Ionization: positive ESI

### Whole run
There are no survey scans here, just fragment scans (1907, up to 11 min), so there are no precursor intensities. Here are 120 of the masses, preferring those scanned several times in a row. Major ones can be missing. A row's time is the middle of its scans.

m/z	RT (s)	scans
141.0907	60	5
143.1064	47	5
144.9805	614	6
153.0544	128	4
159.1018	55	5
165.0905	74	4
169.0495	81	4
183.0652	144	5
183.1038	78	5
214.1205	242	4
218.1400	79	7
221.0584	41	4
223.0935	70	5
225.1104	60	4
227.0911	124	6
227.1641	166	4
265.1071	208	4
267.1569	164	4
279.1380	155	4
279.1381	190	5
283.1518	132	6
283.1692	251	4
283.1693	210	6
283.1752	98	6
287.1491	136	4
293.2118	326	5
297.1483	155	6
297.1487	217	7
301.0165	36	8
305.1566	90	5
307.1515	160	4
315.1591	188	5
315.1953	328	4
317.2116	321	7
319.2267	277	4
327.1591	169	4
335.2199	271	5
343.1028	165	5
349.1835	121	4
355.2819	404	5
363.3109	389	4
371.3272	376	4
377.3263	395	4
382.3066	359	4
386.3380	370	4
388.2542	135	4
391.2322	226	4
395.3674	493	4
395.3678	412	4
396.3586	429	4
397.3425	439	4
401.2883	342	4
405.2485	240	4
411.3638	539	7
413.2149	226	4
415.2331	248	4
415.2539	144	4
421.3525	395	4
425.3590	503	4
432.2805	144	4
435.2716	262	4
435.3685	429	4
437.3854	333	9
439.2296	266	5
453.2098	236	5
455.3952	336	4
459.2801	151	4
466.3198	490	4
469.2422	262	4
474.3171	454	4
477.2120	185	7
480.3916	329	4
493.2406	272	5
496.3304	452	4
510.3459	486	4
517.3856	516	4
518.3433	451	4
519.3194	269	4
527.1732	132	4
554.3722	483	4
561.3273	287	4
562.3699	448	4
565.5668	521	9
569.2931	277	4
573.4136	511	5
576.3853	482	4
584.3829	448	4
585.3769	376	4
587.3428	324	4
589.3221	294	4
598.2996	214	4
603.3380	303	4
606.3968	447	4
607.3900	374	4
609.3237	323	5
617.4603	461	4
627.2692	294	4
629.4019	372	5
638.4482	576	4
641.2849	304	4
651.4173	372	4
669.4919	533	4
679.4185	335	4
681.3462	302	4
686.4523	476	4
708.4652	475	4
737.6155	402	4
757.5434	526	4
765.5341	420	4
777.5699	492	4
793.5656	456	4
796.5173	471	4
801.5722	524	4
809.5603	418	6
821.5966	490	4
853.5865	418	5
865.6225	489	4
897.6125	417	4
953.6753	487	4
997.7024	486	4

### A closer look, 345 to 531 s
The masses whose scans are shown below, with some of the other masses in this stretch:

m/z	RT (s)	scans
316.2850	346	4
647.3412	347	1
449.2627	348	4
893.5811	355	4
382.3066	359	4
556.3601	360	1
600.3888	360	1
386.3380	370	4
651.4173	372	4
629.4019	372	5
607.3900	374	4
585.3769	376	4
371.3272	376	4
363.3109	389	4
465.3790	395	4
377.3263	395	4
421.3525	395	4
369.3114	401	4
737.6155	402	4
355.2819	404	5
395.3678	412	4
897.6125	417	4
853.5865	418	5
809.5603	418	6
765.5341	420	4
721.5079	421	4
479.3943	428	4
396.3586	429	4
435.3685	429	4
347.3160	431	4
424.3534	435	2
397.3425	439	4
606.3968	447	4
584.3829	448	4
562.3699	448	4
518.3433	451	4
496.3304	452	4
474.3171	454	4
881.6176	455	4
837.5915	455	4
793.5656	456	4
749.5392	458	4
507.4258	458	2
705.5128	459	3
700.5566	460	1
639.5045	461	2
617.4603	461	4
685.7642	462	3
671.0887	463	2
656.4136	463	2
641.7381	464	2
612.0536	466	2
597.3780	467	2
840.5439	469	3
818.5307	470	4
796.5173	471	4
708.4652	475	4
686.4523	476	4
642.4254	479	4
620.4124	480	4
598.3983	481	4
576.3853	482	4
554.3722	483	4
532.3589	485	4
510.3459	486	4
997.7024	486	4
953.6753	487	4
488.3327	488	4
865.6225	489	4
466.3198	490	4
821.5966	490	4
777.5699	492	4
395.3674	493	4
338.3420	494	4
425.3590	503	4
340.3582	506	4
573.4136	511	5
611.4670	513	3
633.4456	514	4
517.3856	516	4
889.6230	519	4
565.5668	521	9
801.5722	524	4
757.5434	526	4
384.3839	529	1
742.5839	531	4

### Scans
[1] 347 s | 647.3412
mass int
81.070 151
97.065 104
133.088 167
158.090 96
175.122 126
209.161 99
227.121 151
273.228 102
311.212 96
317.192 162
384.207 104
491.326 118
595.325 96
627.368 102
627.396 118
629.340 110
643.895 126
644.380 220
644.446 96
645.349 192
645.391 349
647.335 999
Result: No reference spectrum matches. No confident formula. By mass alone: 97.065 C6H9O+, 81.070 C6H9+.

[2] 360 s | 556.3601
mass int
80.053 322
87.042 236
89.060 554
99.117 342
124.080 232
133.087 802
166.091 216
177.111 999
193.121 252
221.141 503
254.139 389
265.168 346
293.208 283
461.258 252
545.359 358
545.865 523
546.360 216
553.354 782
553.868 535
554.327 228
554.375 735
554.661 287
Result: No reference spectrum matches. No confident formula. By mass alone: 99.117 C7H15+, 89.060 C4H9O2+. Commonly read as 89.060 (polyethylene glycol unit), though other structures fit.

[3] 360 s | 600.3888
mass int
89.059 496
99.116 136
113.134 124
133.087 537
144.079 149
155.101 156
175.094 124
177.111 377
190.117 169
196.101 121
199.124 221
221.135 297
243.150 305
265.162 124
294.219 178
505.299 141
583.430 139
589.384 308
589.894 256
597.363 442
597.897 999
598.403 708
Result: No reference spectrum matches. No confident formula. By mass alone: 99.116 C7H15+, 89.059 C4H9O2+. Commonly read as 89.059 (polyethylene glycol unit), though other structures fit.

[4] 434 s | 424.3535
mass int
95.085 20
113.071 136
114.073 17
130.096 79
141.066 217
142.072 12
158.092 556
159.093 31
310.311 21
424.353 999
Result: The ion is C24H46N3O3+. Estimated probability 0.98.
Peak formulas, by exact mass: 113.071 C5H9N2O+; 130.096 C5H12N3O+; 141.066 C6H9N2O2+; 158.092 C6H12N3O2+; 424.353 precursor

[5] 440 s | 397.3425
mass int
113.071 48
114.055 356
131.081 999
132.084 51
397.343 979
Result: Best ion formula, uncertain: C23H45N2O3+. Estimated probability 0.79.
Peak formulas, by exact mass: 113.071 C5H9N2O+; 114.055 C5H8NO2+; 131.081 C5H11N2O2+; 397.343 precursor

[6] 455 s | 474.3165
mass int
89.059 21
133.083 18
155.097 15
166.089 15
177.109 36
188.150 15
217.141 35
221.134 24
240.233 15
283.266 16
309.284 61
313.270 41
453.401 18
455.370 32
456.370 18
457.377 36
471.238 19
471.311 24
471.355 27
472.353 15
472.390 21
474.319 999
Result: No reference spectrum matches. No confident formula. By mass alone: 89.059 C4H9O2+. Commonly read as 89.059 (polyethylene glycol unit), though other structures fit.

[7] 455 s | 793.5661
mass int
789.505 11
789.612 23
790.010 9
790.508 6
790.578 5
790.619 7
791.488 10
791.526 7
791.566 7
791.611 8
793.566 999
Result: Best ion formula, uncertain: C40H82NaO13+. Another ion of the same compound would help confirm this.

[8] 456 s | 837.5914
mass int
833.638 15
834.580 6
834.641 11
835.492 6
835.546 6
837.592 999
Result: Best ion formula, uncertain: C42H86NaO14+. Another ion of the same compound would help confirm this.

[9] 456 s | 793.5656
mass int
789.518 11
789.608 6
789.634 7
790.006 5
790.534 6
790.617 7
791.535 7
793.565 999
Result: Best ion formula, uncertain: C40H82NaO13+. Another ion of the same compound would help confirm this.

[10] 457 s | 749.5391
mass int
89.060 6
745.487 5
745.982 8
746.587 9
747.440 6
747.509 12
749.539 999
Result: Best ion formula, uncertain: C38H78NaO12+. Another ion of the same compound would help confirm this.

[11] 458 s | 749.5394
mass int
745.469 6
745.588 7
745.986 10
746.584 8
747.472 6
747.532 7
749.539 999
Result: Best ion formula, uncertain: C38H78NaO12+. Another ion of the same compound would help confirm this.

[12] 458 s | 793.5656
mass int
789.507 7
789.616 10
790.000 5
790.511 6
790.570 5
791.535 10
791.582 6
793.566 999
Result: Best ion formula, uncertain: C40H82NaO13+. Another ion of the same compound would help confirm this.

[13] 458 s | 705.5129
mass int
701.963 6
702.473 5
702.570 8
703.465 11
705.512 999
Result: Best ion formula, uncertain: C36H74NaO11+. Another ion of the same compound would help confirm this.

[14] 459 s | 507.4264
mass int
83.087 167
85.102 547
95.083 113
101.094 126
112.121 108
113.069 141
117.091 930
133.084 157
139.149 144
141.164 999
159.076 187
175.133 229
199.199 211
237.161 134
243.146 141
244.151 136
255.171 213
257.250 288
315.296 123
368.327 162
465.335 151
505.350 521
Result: Best ion formula, uncertain: C28H59O7+. This scan alone may not settle the call. Some main peaks are unassigned, so the spectrum may be mixed.

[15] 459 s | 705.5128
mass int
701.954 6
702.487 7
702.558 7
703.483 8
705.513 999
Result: Best ion formula, uncertain: C36H74NaO11+. Another ion of the same compound would help confirm this.

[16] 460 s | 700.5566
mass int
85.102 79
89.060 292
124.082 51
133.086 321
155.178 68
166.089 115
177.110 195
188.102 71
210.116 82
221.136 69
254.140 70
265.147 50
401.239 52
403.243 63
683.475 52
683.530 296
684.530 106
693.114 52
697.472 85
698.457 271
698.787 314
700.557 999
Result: Likely CCCCCCCCCCCCCCCCOCCOCCOCCOCCOCCOCCOCCOCCOCCOCCO or a close isomer (C36H74O11, [M+NH4]+).

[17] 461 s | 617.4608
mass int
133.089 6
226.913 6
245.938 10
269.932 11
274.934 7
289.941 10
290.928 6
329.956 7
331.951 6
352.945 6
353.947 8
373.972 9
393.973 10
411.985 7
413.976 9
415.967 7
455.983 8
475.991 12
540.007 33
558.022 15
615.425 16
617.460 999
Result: Best ion formula, uncertain: C32H66NaO9+. Another ion of the same compound would help confirm this.

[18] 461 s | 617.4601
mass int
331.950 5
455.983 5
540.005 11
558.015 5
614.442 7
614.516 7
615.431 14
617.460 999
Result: Best ion formula, uncertain: C32H66NaO9+. Another ion of the same compound would help confirm this.

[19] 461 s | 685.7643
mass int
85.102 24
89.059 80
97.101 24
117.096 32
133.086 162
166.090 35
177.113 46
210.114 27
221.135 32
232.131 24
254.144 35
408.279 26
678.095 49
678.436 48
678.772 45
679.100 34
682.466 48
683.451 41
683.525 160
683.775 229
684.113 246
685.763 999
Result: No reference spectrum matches. No confident formula. By mass alone: 133.086 C6H13O3+, 97.101 C7H13+, 89.059 C4H9O2+, 85.102 C6H13+. Commonly read as 133.086 (polyethylene glycol unit), 89.059 (polyethylene glycol unit), though other structures fit.

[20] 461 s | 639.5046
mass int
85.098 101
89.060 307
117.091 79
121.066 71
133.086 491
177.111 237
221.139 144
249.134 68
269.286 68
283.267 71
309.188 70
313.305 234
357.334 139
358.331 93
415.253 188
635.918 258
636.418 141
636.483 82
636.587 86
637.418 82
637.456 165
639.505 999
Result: Ion C34H71O10+, likely [M+H]+ of C34H70O10; structure open.

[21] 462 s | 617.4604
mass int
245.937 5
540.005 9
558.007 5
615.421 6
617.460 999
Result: Best ion formula, uncertain: C32H66NaO9+. Another ion of the same compound would help confirm this.

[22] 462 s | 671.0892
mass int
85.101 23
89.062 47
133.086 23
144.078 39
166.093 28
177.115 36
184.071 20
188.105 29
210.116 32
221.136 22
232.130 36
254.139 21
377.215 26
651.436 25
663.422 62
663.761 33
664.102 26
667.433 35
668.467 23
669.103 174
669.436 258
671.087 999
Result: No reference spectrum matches. No confident formula. By mass alone: 133.086 C6H13O3+, 85.101 C6H13+.

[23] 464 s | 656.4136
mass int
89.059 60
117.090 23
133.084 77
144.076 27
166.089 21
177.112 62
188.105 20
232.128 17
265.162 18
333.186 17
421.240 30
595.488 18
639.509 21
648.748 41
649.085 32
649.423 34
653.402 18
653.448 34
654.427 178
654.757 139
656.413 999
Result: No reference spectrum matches. No confident formula. By mass alone: 144.076 C5H10N3O2+, 89.059 C4H9O2+. Commonly read as 89.059 (polyethylene glycol unit), though other structures fit.

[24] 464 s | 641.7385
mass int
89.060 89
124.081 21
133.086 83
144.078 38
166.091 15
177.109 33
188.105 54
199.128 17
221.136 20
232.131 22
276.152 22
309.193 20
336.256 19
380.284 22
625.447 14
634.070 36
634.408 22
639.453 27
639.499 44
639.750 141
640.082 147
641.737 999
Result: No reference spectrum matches. No confident formula. By mass alone: 133.086 C6H13O3+, 89.060 C4H9O2+. Commonly read as 133.086 (polyethylene glycol unit), 89.060 (polyethylene glycol unit), though other structures fit.

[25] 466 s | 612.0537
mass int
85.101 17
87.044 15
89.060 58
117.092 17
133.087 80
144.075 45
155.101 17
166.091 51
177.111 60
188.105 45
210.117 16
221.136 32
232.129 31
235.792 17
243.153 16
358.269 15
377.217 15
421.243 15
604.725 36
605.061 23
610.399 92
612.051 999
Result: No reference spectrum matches. No confident formula. By mass alone: 117.092 C6H13O2+, 87.044 C4H7O2+, 85.101 C6H13+.

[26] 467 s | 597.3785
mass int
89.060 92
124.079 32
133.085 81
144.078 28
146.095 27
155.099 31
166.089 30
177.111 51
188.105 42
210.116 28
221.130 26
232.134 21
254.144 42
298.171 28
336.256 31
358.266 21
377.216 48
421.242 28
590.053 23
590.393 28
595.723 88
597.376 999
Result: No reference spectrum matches. No confident formula. By mass alone: 89.060 C4H9O2+. Commonly read as 89.060 (polyethylene glycol unit), though other structures fit.

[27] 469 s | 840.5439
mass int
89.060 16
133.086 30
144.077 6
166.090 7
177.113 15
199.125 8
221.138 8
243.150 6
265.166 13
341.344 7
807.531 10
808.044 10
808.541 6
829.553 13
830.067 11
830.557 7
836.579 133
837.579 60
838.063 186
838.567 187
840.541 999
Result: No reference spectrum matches. No confident formula. By mass alone: 133.086 C6H13O3+, 89.060 C4H9O2+. Commonly read as 133.086 (polyethylene glycol unit), though other structures fit.

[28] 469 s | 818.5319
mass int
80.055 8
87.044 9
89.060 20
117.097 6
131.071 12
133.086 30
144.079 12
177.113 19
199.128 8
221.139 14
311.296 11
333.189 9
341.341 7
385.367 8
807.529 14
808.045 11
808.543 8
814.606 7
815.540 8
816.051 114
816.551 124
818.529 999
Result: Best ion formula, uncertain: C46H77NO9P+. This scan alone may not settle the call.

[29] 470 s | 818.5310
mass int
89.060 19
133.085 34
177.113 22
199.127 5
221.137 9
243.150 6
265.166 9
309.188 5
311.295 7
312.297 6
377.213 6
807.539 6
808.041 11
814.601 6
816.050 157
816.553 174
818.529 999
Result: Best ion formula, uncertain: C46H77NO9P+. This scan alone may not settle the call.

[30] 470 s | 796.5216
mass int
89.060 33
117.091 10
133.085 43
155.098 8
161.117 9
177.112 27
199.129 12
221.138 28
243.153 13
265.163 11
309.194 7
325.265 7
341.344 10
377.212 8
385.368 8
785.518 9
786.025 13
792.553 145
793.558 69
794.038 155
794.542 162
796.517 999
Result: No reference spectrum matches. No confident formula. By mass alone: 161.117 C8H17O3+, 117.091 C6H13O2+, 89.060 C4H9O2+. Commonly read as 89.060 (polyethylene glycol unit), though other structures fit.

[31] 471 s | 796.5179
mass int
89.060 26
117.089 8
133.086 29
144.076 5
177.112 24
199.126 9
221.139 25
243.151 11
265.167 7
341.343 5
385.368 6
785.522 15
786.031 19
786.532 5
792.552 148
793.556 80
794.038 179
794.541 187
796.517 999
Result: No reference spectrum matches. No confident formula. By mass alone: 133.086 C6H13O3+, 89.060 C4H9O2+. Commonly read as 133.086 (polyethylene glycol unit), though other structures fit.

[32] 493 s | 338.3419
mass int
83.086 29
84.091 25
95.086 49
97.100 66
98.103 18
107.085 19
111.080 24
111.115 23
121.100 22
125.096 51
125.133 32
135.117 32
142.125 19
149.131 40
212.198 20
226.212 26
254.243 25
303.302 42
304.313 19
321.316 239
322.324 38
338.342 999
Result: The ion is C22H44NO+. Estimated probability 0.99. Likely class: Fatty Acyls.
Peak formulas, by exact mass: 83.086 C6H11+; 95.086 C7H11+; 107.085 C8H11+; 111.080 C7H11O+; 125.096 C8H13O+; 125.133 C9H17+; 135.117 C10H15+; 321.316 C22H41O+; 338.342 precursor

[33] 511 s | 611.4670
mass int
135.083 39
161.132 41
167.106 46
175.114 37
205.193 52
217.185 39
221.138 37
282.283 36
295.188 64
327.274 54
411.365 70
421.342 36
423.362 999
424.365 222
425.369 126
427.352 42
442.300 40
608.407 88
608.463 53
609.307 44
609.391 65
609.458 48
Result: The ion is C39H63O5+. Estimated probability 0.94.
Peak formulas, by exact mass: 161.132 C12H17+; 167.106 C10H15O2+; 423.362 C30H47O+

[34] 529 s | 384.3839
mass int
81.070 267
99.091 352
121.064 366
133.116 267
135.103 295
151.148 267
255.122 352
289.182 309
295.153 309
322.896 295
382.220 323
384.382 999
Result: Best ion formula, uncertain: C24H50NO2+.

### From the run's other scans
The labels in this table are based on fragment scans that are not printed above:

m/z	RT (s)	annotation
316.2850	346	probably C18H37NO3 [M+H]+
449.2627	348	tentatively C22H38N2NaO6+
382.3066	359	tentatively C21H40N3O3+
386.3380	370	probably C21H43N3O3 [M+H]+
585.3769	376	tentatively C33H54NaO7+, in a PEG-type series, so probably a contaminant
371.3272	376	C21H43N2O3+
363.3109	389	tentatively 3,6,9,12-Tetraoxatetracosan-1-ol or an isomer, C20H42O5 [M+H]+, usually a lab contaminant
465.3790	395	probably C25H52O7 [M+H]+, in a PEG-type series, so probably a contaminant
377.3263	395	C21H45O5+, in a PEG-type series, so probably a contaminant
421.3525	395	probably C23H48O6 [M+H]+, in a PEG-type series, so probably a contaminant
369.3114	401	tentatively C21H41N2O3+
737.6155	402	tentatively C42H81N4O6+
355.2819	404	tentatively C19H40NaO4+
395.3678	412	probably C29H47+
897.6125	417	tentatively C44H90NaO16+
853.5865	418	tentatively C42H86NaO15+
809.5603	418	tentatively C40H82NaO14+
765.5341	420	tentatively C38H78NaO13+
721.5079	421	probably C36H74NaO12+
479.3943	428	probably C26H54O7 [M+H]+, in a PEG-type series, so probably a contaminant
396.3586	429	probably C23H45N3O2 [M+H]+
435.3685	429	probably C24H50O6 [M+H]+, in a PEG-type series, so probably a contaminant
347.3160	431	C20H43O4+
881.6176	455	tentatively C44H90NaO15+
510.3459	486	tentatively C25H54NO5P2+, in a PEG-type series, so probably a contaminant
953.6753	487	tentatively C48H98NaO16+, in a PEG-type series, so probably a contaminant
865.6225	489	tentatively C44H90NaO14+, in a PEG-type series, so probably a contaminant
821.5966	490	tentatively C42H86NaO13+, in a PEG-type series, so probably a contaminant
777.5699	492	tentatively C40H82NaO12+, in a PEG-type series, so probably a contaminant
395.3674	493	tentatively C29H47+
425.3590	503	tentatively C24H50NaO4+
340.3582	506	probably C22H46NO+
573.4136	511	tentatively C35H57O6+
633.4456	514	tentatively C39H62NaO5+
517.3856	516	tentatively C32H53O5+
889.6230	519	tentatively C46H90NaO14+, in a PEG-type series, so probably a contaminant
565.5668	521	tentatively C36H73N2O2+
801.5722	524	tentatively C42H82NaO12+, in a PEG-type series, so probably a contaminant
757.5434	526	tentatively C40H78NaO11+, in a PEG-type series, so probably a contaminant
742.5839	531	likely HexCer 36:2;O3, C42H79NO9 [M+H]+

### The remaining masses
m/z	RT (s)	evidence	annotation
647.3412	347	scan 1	no label
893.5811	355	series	likely an ethoxylated polymer, one of a series with steps of C2H4O
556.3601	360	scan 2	no label
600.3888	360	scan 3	no label
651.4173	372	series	likely an ethoxylated polymer, one of a series with steps of C2H4O
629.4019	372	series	likely an ethoxylated polymer, one of a series with steps of C2H4O
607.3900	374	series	likely an ethoxylated polymer, one of a series with steps of C2H4O
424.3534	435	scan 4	C24H46N3O3+
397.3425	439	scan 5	tentatively C23H45N2O3+
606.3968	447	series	likely an ethoxylated polymer, one of a series with steps of C2H4O
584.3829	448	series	likely an ethoxylated polymer, one of a series with steps of C2H4O
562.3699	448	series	likely an ethoxylated polymer, one of a series with steps of C2H4O
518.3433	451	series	likely an ethoxylated polymer, one of a series with steps of C2H4O
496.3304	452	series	likely an ethoxylated polymer, one of a series with steps of C2H4O
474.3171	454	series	likely an ethoxylated polymer, one of a series with steps of C2H4O
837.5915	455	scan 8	tentatively C42H86NaO14+
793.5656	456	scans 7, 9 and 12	tentatively C40H82NaO13+
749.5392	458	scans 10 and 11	tentatively C38H78NaO12+
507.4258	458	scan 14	tentatively C28H59O7+ (the spectrum may be mixed)
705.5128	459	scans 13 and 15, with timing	probably [M+Na]+ of the molecule that gives 700.5566 (C36H74O11), usually a lab contaminant
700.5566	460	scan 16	likely CCCCCCCCCCCCCCCCOCCOCCOCCOCCOCCOCCOCCOCCOCCOCCO or an isomer, C36H74O11 [M+NH4]+, usually a lab contaminant
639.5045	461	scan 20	probably C34H70O10 [M+H]+
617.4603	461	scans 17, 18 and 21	tentatively C32H66NaO9+
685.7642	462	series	likely an ethoxylated polymer, one of a series with steps of C2H4O
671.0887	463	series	likely an ethoxylated polymer, one of a series with steps of C2H4O
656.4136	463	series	likely an ethoxylated polymer, one of a series with steps of C2H4O
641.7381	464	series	likely an ethoxylated polymer, one of a series with steps of C2H4O
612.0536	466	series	likely an ethoxylated polymer, one of a series with steps of C2H4O
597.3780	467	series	likely an ethoxylated polymer, one of a series with steps of C2H4O
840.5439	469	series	likely an ethoxylated polymer, one of a series with steps of C2H4O
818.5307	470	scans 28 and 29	tentatively C46H77NO9P+, in a PEG-type series, so probably a contaminant
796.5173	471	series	likely an ethoxylated polymer, one of a series with steps of C2H4O
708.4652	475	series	likely an ethoxylated polymer, one of a series with steps of C2H4O
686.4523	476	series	likely an ethoxylated polymer, one of a series with steps of C2H4O
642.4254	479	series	likely an ethoxylated polymer, one of a series with steps of C2H4O
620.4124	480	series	likely an ethoxylated polymer, one of a series with steps of C2H4O
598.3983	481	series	likely an ethoxylated polymer, one of a series with steps of C2H4O
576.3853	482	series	likely an ethoxylated polymer, one of a series with steps of C2H4O
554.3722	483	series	likely an ethoxylated polymer, one of a series with steps of C2H4O
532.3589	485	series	likely an ethoxylated polymer, one of a series with steps of C2H4O
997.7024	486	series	likely an ethoxylated polymer, one of a series with steps of C2H4O
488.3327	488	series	likely an ethoxylated polymer, one of a series with steps of C2H4O
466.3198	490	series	likely an ethoxylated polymer, one of a series with steps of C2H4O
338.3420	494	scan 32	C22H44NO+
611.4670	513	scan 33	C39H63O5+
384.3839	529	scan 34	tentatively C24H50NO2+

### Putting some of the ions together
- At 460 s, 2 masses probably come from one molecule, likely CCCCCCCCCCCCCCCCOCCOCCOCCOCCOCCOCCOCCOCCOCCOCCO or an isomer (C36H74O11), usually a lab contaminant: 700.5566 [M+NH4]+ and 705.5128 [M+Na]+.